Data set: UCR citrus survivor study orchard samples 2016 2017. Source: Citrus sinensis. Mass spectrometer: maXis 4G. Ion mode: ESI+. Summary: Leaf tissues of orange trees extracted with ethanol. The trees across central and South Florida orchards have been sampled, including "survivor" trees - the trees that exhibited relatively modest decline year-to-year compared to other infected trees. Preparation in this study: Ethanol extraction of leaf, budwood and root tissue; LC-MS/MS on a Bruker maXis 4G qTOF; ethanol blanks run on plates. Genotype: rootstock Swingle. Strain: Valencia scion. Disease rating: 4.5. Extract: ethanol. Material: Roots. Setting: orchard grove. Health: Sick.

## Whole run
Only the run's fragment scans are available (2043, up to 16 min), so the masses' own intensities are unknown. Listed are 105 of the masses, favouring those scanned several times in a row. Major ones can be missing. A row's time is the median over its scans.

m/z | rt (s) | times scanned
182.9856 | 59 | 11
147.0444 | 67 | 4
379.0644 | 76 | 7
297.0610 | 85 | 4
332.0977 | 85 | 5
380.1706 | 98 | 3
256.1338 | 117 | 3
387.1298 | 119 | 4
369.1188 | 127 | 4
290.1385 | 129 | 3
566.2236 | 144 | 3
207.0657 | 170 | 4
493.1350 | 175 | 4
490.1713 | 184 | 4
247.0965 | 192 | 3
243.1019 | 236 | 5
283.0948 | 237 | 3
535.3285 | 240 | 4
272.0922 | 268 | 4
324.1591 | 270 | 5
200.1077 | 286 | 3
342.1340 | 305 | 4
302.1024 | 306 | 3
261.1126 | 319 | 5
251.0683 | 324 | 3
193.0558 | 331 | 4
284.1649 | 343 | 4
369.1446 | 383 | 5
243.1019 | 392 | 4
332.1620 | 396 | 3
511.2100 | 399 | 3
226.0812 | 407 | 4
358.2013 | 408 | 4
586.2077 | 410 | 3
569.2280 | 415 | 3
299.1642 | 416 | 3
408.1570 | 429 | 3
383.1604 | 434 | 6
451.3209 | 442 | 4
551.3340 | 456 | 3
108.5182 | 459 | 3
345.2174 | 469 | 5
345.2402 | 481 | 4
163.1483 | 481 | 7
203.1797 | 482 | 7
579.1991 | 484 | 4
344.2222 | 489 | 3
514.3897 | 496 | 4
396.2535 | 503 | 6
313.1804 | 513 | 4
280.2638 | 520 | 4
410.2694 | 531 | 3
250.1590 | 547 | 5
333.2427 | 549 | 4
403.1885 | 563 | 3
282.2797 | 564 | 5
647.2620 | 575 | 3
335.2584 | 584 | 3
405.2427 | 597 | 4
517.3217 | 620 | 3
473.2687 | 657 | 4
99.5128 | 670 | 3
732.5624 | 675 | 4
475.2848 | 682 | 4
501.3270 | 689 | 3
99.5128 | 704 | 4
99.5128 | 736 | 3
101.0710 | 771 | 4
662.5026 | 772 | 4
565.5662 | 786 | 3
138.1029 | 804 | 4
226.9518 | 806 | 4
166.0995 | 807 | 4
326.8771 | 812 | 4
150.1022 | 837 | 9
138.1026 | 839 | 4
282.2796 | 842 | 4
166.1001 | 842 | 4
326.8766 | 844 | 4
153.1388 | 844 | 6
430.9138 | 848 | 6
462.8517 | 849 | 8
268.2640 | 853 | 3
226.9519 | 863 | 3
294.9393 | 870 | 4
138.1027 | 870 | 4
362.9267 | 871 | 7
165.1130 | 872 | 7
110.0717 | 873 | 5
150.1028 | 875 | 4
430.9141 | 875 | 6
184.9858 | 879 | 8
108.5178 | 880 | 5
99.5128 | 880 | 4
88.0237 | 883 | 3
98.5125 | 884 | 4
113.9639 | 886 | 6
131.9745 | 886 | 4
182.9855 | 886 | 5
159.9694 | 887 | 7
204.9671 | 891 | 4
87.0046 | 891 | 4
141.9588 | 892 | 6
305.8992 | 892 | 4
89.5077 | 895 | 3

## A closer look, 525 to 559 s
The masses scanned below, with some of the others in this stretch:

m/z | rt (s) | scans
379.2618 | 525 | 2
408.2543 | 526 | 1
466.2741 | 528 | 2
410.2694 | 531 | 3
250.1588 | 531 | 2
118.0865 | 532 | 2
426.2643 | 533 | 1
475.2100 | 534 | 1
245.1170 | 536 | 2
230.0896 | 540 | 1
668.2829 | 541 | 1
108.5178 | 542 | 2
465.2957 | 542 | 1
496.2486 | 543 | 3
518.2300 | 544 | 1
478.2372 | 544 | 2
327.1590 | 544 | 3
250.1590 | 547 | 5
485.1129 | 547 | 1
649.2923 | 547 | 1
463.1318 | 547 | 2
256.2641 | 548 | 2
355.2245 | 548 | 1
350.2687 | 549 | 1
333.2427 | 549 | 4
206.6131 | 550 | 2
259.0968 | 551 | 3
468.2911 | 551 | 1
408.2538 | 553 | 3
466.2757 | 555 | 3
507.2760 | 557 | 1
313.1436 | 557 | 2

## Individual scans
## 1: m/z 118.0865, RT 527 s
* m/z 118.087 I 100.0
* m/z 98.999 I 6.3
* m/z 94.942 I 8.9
The ion is C5H12NO2+. A better scan would help confirm this.

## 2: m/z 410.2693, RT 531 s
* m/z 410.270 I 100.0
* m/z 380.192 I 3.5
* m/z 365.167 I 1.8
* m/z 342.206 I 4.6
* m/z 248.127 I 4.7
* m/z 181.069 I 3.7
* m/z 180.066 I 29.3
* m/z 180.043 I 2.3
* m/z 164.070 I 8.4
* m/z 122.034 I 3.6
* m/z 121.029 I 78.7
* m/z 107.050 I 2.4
Ion formula probably C26H36NO3+. A better scan would help confirm this.
Annotated peaks: 410.270 C26H36NO3+ (precursor); 342.206 C21H28NO3+ (loss of C5H8); 248.127 C14H18NO3+; 180.066 C9H10NO3+; 164.070 C9H10NO2+; 121.029 C7H5O2+

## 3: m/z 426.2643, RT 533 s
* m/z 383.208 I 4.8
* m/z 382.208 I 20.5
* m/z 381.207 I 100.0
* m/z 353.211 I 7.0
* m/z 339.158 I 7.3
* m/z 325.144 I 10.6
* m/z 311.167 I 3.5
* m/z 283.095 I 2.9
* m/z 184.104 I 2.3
Ion formula probably C26H36NO4+. A better scan would help confirm this.
Annotated peaks: 381.207 C24H29O4+ (loss of C2H7N); 353.211 C23H29O3+ (loss of C3H7NO); 339.158 C21H23O4+ (loss of C5H13N); 325.144 C20H21O4+

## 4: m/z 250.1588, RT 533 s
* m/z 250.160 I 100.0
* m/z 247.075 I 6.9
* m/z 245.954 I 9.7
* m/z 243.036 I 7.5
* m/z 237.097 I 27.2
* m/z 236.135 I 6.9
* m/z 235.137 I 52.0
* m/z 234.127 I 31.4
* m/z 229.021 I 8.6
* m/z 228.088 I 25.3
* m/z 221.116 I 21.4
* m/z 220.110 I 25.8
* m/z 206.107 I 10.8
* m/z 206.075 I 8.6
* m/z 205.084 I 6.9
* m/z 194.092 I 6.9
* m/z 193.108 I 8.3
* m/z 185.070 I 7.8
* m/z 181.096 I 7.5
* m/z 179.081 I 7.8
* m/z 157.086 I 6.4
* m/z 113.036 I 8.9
Likely formula C18H19N ([M+H]+, ion C18H20N+).

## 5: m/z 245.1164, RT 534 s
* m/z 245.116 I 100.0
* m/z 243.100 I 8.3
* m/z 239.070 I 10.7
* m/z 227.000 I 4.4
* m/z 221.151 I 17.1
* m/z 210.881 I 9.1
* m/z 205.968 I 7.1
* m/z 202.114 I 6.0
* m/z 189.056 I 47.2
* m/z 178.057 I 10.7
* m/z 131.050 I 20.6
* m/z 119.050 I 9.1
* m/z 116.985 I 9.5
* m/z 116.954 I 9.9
[M+H]+ of C15H16O3; a weak lead is Osthole, COc1ccc2ccc(=O)oc2c1CC=C(C)C or something close to it.

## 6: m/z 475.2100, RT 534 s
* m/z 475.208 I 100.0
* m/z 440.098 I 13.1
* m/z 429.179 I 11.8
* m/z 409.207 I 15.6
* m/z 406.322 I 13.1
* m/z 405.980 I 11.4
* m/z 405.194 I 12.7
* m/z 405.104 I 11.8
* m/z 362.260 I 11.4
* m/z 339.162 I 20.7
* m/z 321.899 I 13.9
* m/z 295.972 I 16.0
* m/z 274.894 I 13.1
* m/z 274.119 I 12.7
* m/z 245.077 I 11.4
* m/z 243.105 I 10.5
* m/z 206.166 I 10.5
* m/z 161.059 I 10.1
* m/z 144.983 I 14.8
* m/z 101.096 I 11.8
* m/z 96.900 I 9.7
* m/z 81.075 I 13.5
Ion formula probably C27H32NaO6+. This ion alone may not settle the call. Some main peaks are unassigned, so the spectrum may be mixed.

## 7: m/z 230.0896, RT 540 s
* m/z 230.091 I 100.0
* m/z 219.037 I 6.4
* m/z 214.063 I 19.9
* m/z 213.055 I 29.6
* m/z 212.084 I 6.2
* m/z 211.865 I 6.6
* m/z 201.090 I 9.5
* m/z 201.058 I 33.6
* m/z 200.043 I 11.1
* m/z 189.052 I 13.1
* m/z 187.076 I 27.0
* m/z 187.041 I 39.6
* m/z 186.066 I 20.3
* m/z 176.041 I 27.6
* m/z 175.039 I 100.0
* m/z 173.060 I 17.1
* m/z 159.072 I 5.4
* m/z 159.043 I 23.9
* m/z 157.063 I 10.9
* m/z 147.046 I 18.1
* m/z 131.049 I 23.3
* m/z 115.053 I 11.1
Likely formula C14H12O3 ([M+H]+, ion C14H13O3+). What was isolated is the M+1 isotope of that ion.

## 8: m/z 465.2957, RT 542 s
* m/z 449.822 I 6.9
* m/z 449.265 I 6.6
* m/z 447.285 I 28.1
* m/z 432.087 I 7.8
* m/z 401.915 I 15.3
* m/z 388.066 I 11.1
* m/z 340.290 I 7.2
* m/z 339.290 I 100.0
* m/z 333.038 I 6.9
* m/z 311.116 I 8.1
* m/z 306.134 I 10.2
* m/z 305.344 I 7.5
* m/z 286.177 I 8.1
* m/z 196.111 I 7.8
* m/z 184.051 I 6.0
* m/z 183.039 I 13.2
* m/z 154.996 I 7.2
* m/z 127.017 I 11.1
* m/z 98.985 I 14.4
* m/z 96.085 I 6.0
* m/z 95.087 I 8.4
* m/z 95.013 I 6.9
Likely formula C23H45O7P ([M+H]+, ion C23H46O7P+). A better scan would help confirm this.
Annotated peaks: 449.265 C22H42O7P+ (loss of CH4); 447.285 C23H44O6P+ (loss of H2O); 339.290 C21H39O3+; 98.985 H4O4P+; 95.013 C5H3O2+
Candidates for C23H45O7P [M+H]+, with the chance of each: CCCCCCCCC=CCCCCCCCC(=O)OCC(O)COP(=O)(O)OCC: 0.27; CCCCCCCCC=CCCCCCCCC(=O)OCC(O)COP(=O)(OC)OC: 0.22; other: 0.51

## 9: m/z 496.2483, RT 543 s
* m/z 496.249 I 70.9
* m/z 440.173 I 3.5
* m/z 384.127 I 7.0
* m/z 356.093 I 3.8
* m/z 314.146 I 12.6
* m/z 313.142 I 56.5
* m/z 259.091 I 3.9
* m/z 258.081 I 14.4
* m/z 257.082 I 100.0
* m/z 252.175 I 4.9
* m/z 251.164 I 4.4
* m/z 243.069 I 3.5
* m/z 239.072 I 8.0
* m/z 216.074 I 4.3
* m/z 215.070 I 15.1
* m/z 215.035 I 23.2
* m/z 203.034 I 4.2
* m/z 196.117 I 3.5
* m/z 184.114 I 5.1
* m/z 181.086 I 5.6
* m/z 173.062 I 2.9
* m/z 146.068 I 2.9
Ion formula probably C32H34NO4+.
Annotated peaks: 496.249 C32H34NO4+ (precursor); 313.142 C19H21O4+; 257.082 C15H13O4+; 252.175 C18H22N+; 251.164 C15H23O3+; 239.072 C15H11O3+; 215.070 C13H11O3+; 215.035 C12H7O4+; 203.034 C11H7O4+; 181.086 C10H13O3+

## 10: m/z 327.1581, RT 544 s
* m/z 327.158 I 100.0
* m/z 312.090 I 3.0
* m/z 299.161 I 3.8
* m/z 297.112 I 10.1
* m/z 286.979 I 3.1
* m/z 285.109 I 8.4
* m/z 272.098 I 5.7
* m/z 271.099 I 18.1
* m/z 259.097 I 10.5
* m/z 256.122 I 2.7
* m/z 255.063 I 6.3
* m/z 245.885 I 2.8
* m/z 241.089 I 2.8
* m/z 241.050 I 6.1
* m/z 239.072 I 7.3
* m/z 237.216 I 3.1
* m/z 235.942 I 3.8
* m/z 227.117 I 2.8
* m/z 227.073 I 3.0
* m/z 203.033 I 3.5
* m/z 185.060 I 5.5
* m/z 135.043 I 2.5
Ion formula probably C20H23O4+.

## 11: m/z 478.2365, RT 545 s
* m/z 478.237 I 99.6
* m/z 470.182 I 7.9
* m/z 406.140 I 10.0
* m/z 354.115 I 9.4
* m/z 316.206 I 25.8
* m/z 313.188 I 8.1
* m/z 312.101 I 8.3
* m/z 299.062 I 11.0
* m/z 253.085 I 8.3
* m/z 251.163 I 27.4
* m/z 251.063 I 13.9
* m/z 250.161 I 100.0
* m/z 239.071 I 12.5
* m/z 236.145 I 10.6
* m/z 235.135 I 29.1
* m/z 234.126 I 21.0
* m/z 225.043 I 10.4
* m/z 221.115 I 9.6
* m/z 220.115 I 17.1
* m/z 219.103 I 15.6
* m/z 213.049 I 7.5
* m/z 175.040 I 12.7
Likely siloxane background ion. A better scan would help confirm this.

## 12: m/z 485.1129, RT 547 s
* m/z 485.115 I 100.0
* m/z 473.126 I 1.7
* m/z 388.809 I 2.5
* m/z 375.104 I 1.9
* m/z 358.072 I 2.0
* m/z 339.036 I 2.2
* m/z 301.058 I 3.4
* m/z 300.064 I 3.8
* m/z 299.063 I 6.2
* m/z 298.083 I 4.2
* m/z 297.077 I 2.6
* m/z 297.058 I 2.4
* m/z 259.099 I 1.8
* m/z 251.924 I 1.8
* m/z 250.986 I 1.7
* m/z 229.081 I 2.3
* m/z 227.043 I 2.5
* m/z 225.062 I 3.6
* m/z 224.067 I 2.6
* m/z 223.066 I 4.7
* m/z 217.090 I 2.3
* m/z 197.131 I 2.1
The ion is C23H21F3N2NaO3S+. This ion alone may not settle the call.
Annotated peaks: 485.115 C23H21F3N2NaO3S+ (precursor); 217.090 C10H17O3S+

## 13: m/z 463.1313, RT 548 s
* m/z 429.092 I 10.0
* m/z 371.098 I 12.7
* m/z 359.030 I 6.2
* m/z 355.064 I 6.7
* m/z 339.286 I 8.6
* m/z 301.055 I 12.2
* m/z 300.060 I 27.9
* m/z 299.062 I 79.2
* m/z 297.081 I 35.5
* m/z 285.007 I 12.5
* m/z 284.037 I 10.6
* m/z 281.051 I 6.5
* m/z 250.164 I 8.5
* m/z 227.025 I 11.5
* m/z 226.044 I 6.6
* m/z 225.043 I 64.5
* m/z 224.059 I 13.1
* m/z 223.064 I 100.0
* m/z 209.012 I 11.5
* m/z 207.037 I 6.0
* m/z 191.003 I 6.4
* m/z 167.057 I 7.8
Likely siloxane background ion.

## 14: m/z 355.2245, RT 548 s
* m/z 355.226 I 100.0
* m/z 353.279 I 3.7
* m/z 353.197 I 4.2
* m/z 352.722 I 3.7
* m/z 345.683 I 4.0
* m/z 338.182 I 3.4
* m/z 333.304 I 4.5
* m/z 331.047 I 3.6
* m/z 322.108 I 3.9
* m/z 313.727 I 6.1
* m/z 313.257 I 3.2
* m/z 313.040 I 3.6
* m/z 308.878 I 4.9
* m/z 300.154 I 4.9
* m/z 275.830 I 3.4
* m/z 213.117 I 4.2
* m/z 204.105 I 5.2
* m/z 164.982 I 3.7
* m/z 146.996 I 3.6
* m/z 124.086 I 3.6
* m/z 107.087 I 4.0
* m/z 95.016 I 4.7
Ion formula probably C21H32NaO3+. This ion alone may not settle the call.

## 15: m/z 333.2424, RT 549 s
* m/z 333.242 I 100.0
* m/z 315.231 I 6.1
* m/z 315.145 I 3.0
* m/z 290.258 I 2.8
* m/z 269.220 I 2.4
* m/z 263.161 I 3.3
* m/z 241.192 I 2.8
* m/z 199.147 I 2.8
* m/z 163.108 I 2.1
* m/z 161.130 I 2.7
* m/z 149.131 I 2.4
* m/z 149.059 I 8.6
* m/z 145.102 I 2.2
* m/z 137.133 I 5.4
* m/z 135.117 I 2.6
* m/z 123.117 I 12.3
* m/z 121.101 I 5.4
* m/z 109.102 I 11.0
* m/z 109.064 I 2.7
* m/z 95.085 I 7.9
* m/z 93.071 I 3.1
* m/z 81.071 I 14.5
The ion is C21H33O3+.
Annotated peaks: 333.242 C21H33O3+ (precursor); 315.231 C21H31O2+ (loss of H2O); 199.147 C15H19+; 149.059 C9H9O2+; 145.102 C11H13+; 137.133 C10H17+; 135.117 C10H15+; 123.117 C9H15+; 121.101 C9H13+; 109.102 C8H13+; 109.064 C7H9O+; 95.085 C7H11+; 93.071 C7H9+; 81.071 C6H9+

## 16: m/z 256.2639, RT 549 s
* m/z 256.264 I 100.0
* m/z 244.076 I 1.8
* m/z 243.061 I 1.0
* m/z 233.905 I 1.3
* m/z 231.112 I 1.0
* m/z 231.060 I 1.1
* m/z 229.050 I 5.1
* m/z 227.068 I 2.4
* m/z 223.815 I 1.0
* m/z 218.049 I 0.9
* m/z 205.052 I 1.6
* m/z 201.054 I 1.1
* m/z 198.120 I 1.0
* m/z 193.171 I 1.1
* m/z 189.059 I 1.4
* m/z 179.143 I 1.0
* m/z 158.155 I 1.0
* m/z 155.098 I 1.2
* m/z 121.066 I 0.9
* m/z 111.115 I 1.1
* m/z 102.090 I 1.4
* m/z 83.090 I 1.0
Ion formula probably C16H34NO+. A better scan would help confirm this.

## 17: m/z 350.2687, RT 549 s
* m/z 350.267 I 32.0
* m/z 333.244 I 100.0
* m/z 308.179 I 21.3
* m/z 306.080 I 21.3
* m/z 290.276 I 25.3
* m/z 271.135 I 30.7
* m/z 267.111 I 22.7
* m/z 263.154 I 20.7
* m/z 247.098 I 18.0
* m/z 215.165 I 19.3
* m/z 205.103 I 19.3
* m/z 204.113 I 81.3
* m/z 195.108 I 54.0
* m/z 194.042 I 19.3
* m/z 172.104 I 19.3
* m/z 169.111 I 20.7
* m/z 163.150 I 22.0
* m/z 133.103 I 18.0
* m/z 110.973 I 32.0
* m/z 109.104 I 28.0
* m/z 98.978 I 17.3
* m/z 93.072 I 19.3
The ion is C21H36NO3+. Some main peaks are unassigned, so the spectrum may be mixed.

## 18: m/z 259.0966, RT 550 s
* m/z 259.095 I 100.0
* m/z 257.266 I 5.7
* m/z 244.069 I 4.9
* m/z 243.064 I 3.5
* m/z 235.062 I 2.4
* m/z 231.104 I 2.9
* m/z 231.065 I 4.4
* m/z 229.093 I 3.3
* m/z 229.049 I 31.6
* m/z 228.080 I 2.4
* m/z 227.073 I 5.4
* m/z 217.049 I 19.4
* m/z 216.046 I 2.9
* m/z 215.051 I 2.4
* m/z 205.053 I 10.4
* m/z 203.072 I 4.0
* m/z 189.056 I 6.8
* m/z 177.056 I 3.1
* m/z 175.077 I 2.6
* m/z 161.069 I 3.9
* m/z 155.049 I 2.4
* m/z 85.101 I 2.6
Likely formula C15H14O4 ([M+H]+, ion C15H15O4+).
Annotated peaks: 259.095 C15H15O4+ (precursor); 243.064 C14H11O4+ (loss of CH4); 231.065 C13H11O4+ (loss of C2H4); 229.049 C13H9O4+ (loss of C2H6); 217.049 C12H9O4+ (loss of C3H6); 203.072 C12H11O3+ (loss of C3H4O); 189.056 C11H9O3+ (loss of C4H6O); 155.049 C11H7O+

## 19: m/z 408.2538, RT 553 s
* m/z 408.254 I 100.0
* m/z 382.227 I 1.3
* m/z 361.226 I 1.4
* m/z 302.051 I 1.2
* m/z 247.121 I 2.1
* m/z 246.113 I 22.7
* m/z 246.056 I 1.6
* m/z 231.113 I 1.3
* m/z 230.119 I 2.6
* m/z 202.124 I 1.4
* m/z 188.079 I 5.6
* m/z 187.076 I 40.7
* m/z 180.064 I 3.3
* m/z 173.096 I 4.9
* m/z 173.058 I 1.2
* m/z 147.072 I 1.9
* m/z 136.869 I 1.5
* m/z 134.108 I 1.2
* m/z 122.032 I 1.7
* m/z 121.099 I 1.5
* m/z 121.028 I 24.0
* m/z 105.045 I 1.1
Ion formula probably C26H34NO3+. A better scan would help confirm this.
Annotated peaks: 408.254 C26H34NO3+ (precursor); 246.113 C14H16NO3+; 187.076 C12H11O2+; 180.064 C9H10NO3+; 173.096 C12H13O+; 121.028 C7H5O2+

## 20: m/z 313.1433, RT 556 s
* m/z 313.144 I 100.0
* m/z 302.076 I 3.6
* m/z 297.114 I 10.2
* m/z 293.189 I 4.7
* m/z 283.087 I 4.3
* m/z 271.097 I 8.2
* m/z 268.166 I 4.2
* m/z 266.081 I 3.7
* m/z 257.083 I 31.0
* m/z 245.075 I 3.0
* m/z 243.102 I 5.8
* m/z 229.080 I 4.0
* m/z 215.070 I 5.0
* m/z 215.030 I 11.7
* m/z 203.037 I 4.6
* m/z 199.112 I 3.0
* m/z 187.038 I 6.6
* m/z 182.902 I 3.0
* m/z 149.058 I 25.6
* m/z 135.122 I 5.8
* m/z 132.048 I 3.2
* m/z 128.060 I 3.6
Likely formula C19H20O4 ([M+H]+, ion C19H21O4+).

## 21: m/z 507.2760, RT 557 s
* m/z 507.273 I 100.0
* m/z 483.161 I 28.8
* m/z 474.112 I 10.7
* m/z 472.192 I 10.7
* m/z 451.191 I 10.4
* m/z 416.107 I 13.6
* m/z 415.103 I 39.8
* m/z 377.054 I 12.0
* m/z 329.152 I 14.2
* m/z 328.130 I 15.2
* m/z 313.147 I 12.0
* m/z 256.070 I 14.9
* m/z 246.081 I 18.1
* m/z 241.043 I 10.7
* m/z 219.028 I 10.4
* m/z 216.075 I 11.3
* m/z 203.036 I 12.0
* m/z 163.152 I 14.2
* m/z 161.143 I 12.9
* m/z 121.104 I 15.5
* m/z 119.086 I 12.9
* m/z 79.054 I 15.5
Low-mass fragments fit 119.086 C9H11+.

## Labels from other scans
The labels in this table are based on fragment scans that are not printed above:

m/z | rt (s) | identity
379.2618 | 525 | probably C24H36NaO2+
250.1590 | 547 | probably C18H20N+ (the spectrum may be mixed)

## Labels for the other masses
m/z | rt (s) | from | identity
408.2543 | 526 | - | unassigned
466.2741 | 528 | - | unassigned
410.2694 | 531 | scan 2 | tentatively C26H36NO3+
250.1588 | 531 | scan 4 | probably C18H19N [M+H]+
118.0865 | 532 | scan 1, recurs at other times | probably C5H12NO2+ (perhaps background, or a peak's tail)
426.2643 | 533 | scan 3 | tentatively C26H36NO4+
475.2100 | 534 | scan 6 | tentatively C27H32NaO6+ (the spectrum may be mixed)
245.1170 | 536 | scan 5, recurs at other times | tentatively Osthole or an isomer, C15H16O3 [M+H]+ (perhaps background, or a peak's tail)
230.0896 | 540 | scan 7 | perhaps an isotope peak of C14H13O3+
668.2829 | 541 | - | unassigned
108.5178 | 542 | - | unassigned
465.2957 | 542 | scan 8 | probably C23H45O7P [M+H]+
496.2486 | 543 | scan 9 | tentatively C32H34NO4+
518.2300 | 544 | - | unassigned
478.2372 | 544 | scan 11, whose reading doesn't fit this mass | unassigned
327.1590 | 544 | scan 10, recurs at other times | tentatively C20H23O4+ (perhaps background, or a peak's tail)
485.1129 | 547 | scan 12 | probably C23H21F3N2NaO3S+
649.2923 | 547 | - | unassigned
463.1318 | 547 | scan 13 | probably a siloxane background ion
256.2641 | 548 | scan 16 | tentatively C16H34NO+
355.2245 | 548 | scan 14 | tentatively C21H32NaO3+
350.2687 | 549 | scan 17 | probably C21H36NO3+ (the spectrum may be mixed)
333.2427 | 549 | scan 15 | C21H33O3+
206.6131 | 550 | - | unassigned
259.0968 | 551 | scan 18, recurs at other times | probably C15H14O4 [M+H]+ (perhaps background, or a peak's tail)
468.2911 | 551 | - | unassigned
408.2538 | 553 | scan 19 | tentatively C26H34NO3+
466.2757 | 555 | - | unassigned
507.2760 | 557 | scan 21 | unassigned
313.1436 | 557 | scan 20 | probably C19H20O4 [M+H]+